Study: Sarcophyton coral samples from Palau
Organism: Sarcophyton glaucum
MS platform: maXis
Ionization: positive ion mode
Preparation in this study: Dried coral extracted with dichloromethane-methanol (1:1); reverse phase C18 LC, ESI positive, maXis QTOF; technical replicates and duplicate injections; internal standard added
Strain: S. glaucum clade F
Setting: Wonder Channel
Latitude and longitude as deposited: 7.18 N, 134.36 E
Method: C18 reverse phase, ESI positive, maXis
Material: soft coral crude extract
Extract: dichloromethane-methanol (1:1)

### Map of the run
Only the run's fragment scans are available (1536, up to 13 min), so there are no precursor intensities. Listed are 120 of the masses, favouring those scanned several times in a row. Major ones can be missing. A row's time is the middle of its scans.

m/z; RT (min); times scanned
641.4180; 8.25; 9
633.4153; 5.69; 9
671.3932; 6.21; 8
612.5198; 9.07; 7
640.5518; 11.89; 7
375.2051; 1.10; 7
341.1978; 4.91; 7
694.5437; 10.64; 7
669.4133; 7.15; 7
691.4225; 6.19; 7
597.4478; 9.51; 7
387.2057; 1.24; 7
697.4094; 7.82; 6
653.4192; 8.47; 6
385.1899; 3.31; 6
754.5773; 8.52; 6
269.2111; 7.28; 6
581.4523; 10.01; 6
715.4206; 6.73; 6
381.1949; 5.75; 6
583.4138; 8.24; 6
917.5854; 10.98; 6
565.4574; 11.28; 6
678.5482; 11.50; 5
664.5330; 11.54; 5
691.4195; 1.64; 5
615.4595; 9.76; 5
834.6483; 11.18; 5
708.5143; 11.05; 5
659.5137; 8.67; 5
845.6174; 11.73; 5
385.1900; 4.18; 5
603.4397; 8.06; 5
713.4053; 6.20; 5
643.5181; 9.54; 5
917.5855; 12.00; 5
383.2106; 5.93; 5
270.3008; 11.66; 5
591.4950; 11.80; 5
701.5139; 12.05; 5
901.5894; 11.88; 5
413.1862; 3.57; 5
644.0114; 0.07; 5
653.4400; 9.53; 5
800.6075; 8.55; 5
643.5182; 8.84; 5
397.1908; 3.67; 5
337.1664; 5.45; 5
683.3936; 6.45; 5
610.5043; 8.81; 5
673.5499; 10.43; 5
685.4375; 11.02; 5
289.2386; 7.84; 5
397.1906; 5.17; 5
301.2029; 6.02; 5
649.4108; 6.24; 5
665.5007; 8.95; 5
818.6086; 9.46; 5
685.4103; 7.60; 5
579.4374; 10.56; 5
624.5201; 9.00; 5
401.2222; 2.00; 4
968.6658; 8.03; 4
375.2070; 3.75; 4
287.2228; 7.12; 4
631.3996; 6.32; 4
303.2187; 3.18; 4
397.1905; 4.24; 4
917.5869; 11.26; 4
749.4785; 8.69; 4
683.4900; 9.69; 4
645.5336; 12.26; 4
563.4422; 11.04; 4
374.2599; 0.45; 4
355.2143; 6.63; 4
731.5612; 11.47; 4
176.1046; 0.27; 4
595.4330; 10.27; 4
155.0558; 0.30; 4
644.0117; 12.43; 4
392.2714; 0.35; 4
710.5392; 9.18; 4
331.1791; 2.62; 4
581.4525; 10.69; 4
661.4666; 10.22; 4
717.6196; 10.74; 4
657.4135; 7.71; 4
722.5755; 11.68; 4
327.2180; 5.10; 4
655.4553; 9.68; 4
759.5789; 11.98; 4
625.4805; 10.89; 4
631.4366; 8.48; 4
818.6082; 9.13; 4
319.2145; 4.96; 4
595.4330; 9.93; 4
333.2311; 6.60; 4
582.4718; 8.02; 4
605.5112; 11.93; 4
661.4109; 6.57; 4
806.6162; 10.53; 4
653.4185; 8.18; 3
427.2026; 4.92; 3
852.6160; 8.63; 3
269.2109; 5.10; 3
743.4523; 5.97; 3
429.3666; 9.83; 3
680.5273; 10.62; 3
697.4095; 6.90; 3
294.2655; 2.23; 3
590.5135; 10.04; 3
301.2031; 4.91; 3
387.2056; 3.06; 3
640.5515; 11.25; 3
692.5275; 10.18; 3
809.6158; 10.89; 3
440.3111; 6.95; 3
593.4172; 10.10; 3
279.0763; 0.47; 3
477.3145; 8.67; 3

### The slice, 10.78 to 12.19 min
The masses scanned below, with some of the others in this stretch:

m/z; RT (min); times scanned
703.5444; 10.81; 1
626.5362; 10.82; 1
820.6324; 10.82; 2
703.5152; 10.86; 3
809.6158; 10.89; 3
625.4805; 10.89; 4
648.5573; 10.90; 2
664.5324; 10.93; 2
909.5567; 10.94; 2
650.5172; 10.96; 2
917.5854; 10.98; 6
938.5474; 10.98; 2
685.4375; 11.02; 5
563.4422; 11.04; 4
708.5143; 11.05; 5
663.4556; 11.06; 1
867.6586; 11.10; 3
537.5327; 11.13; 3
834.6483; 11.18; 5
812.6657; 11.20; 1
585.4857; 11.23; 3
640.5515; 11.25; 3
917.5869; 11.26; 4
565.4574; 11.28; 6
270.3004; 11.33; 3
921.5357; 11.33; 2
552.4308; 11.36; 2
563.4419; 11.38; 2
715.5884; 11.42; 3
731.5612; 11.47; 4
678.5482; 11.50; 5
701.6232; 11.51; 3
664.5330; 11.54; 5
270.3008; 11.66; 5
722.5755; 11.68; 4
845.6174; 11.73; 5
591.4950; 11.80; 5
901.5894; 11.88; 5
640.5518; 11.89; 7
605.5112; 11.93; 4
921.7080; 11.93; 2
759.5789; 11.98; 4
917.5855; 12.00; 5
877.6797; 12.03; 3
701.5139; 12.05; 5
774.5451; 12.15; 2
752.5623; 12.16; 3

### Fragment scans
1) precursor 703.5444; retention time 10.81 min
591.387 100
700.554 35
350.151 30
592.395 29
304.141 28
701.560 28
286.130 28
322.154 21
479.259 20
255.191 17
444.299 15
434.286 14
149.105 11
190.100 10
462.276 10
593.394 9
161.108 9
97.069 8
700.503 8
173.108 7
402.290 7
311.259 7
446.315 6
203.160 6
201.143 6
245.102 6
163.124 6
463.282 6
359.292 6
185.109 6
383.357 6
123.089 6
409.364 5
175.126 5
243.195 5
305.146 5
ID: By mass alone: 173.108 C11H13N2+, 161.108 C10H13N2+.

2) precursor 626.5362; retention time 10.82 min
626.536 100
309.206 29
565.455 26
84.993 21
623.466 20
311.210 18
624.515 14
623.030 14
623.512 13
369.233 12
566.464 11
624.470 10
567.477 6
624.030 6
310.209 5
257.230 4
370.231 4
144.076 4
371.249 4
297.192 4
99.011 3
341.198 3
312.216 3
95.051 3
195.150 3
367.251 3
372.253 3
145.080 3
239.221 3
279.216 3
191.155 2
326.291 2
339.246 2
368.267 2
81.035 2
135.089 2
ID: By mass alone: 144.076 C5H10N3O2+.

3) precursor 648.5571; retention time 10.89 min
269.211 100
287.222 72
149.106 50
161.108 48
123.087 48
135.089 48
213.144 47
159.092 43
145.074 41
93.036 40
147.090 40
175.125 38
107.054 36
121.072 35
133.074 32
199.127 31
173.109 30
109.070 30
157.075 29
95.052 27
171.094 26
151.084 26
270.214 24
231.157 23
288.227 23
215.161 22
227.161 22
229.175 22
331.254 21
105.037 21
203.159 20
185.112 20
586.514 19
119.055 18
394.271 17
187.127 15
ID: By mass alone: 161.108 C10H13N2+.

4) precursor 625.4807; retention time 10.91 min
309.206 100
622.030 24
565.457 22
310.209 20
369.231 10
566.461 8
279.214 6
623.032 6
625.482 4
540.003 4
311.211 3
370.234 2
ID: Tentative formulas, best first: C35H65N2O7+, score 0.11. Neutral losses: C2H4O2 to 565.457.

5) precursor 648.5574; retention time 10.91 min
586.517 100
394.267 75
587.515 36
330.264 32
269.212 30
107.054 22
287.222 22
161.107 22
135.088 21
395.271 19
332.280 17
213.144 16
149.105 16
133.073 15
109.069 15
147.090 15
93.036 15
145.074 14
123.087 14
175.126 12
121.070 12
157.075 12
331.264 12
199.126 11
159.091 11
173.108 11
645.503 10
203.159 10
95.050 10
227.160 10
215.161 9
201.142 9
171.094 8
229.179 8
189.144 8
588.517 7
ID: By mass alone: 173.108 C11H13N2+, 161.107 C10H13N2+.

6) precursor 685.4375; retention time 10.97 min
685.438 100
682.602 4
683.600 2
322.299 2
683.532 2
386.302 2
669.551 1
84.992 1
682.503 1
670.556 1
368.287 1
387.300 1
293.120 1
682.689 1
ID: Tentative composition C42H63NaO4P+. This ion alone may not settle the call.

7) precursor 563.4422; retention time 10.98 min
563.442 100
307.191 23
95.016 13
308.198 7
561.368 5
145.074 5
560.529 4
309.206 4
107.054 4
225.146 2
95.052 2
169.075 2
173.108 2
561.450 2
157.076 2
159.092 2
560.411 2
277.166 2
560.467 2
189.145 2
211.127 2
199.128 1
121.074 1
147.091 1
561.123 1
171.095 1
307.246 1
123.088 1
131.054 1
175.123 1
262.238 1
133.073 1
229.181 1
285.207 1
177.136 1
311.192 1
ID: By mass alone: 173.108 C11H13N2+, 157.076 C10H9N2+.

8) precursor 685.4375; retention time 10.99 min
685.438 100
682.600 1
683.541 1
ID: Composition C42H63NaO4P+; not identified further. This ion alone may not settle the call.

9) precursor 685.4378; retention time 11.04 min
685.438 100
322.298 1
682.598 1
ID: Composition C42H63NaO4P+; not identified further. This ion alone may not settle the call.

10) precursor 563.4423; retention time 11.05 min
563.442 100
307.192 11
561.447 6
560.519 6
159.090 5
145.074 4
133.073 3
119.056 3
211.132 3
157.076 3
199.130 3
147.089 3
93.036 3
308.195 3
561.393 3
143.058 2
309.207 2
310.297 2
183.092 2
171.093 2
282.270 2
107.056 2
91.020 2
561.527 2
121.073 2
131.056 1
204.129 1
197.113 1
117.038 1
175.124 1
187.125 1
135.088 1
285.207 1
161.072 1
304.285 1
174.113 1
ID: By mass alone: 174.113 C8H16NO3+, 157.076 C10H9N2+.

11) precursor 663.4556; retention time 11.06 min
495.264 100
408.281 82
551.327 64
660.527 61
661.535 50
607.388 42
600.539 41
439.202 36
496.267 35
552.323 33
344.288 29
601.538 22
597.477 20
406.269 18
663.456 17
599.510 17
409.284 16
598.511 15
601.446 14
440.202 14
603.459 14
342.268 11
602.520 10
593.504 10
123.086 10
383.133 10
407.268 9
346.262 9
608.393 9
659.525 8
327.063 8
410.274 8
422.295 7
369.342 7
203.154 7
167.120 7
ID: [M+H]+ of C42H63O4P; a weak lead is Tris(2,4-di-tert-butylphenyl)phosphate, CC(C)(C)c1ccc(OP(=O)(Oc2ccc(C(C)(C)C)cc2C(C)(C)C)Oc2ccc(C(C)(C)C)cc2C(C)(C)C)c(C(C)(C)C)c1 or something close to it.

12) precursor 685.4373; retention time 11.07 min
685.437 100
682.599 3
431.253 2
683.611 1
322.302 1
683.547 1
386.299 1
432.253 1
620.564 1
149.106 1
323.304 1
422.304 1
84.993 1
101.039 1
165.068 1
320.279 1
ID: Comes out with scan 11, and the two masses fit one molecule, C42H63O4P, as [M+H]+ there and [M+Na]+ here. That would make the ion C42H63NaO4P+.

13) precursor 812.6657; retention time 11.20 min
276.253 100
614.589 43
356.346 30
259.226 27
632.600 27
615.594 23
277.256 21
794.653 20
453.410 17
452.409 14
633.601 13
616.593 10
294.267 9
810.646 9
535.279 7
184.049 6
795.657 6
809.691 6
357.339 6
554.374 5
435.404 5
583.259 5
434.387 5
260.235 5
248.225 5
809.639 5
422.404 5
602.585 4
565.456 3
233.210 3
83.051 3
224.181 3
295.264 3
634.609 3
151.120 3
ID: Likely the lipid HexCer 41:2;O3 (C47H89NO9, [M+H]+). Confidence 0.73.
Peaks:
  259.226 = C15H31O3+
  276.253 = C15H34NO3+
  452.409 = C28H54NO3+
  602.585 = C40H76NO2+
  614.589 = C41H76NO2+
  632.600 = C41H78NO3+

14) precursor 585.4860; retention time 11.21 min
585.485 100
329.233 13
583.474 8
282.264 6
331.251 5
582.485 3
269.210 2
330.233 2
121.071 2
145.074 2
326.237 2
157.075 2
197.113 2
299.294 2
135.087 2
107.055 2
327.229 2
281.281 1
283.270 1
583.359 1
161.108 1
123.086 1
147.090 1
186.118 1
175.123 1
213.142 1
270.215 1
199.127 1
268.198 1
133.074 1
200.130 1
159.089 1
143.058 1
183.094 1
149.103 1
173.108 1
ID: By mass alone: 173.108 C11H13N2+.

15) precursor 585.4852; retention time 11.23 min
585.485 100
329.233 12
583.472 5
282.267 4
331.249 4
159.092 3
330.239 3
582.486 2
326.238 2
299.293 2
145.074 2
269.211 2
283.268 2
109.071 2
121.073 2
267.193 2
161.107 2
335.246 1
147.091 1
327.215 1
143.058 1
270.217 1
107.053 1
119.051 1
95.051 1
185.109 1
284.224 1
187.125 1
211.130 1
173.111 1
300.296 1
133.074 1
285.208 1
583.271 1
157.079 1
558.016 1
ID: By mass alone: 161.107 C10H13N2+.

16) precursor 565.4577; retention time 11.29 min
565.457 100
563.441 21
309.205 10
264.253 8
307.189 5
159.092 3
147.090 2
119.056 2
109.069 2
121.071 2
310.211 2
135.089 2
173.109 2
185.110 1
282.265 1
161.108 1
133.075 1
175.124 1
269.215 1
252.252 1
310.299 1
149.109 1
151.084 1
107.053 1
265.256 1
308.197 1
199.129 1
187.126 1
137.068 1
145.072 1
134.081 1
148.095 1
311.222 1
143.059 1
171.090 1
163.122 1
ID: By mass alone: 161.108 C10H13N2+.

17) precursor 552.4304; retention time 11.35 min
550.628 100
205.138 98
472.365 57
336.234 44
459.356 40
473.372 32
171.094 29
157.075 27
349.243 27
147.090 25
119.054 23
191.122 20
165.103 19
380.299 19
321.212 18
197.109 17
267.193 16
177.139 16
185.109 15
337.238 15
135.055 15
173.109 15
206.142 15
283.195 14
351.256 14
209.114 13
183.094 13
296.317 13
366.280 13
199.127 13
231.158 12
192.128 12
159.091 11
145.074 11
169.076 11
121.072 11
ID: By mass alone: 135.055 C7H7N2O+.

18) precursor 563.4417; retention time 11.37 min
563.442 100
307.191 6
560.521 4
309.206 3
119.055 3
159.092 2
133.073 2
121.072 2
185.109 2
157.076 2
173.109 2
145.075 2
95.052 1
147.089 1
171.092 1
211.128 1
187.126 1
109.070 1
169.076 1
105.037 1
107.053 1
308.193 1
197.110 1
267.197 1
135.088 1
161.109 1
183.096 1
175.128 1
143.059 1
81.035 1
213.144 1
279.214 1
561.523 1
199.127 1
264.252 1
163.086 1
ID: By mass alone: 171.092 C11H11N2+, 157.076 C10H9N2+.

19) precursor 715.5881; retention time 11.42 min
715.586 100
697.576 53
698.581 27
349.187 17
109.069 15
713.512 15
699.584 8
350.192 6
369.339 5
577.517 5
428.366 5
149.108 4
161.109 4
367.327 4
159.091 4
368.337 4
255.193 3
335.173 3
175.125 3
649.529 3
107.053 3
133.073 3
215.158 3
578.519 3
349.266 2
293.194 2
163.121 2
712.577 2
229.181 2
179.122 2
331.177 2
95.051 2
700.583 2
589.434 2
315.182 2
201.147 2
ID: Tentative composition C45H79O6+. This scan alone may not settle the call.

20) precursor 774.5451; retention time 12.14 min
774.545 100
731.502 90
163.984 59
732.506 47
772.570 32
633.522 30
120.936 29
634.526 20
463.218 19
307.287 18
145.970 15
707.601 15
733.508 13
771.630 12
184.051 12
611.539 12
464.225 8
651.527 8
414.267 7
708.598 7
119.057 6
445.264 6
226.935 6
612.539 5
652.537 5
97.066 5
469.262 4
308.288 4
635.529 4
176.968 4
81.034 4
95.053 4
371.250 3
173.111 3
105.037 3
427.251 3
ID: Tentative composition C43H78NNaO7P+. This ion alone may not settle the call.

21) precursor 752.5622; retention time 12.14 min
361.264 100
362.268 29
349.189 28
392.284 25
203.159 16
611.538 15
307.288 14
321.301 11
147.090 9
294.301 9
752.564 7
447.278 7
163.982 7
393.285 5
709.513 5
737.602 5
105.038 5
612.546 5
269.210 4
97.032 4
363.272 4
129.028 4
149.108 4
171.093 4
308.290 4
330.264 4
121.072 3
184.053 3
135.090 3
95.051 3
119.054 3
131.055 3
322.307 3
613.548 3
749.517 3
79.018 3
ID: Composition C43H79NO7P+; not identified further. This scan alone may not settle the call.

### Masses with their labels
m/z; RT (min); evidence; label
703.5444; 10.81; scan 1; no label
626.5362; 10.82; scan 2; no label
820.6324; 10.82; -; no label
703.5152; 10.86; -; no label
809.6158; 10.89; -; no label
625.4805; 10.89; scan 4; no label
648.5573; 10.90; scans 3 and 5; no label
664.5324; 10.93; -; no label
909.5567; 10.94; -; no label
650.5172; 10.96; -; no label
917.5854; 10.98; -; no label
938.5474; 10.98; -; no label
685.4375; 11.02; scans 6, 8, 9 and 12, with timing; probably [M+Na]+ of the molecule that gives 663.4556 (tentatively Tris(2,4-di-tert-butylphenyl)phosphate or an isomer), usually a lab contaminant
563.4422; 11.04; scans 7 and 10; no label
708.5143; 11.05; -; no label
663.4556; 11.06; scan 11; tentatively Tris(2,4-di-tert-butylphenyl)phosphate or an isomer, C42H63O4P [M+H]+, usually a lab contaminant
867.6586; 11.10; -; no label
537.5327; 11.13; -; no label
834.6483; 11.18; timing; probably [M+Na]+ of the molecule that gives 812.6657 (likely HexCer 41:2;O3)
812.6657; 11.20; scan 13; likely HexCer 41:2;O3, C47H89NO9 [M+H]+
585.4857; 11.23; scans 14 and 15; no label
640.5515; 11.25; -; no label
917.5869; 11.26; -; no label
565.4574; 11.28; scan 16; no label
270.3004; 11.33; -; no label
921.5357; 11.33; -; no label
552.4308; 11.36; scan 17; no label
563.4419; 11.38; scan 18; no label
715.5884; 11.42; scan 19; tentatively C45H79O6+
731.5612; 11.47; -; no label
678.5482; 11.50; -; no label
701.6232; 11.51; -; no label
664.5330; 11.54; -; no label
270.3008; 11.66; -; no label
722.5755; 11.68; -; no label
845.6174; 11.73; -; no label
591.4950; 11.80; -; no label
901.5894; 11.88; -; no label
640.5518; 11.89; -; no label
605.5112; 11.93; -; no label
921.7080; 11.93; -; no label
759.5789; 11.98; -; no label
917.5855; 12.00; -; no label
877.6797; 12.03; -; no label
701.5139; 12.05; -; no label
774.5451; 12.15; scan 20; tentatively C43H78NNaO7P+
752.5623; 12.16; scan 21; probably C43H79NO7P+

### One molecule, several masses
- At 11.06 min, 2 masses probably come from one molecule, tentatively Tris(2,4-di-tert-butylphenyl)phosphate or an isomer (C42H63O4P), usually a lab contaminant: 663.4556 [M+H]+ and 685.4375 [M+Na]+.
- At 11.20 min, 2 masses probably come from one molecule, likely HexCer 41:2;O3 (C47H89NO9): 812.6657 [M+H]+ and 834.6483 [M+Na]+.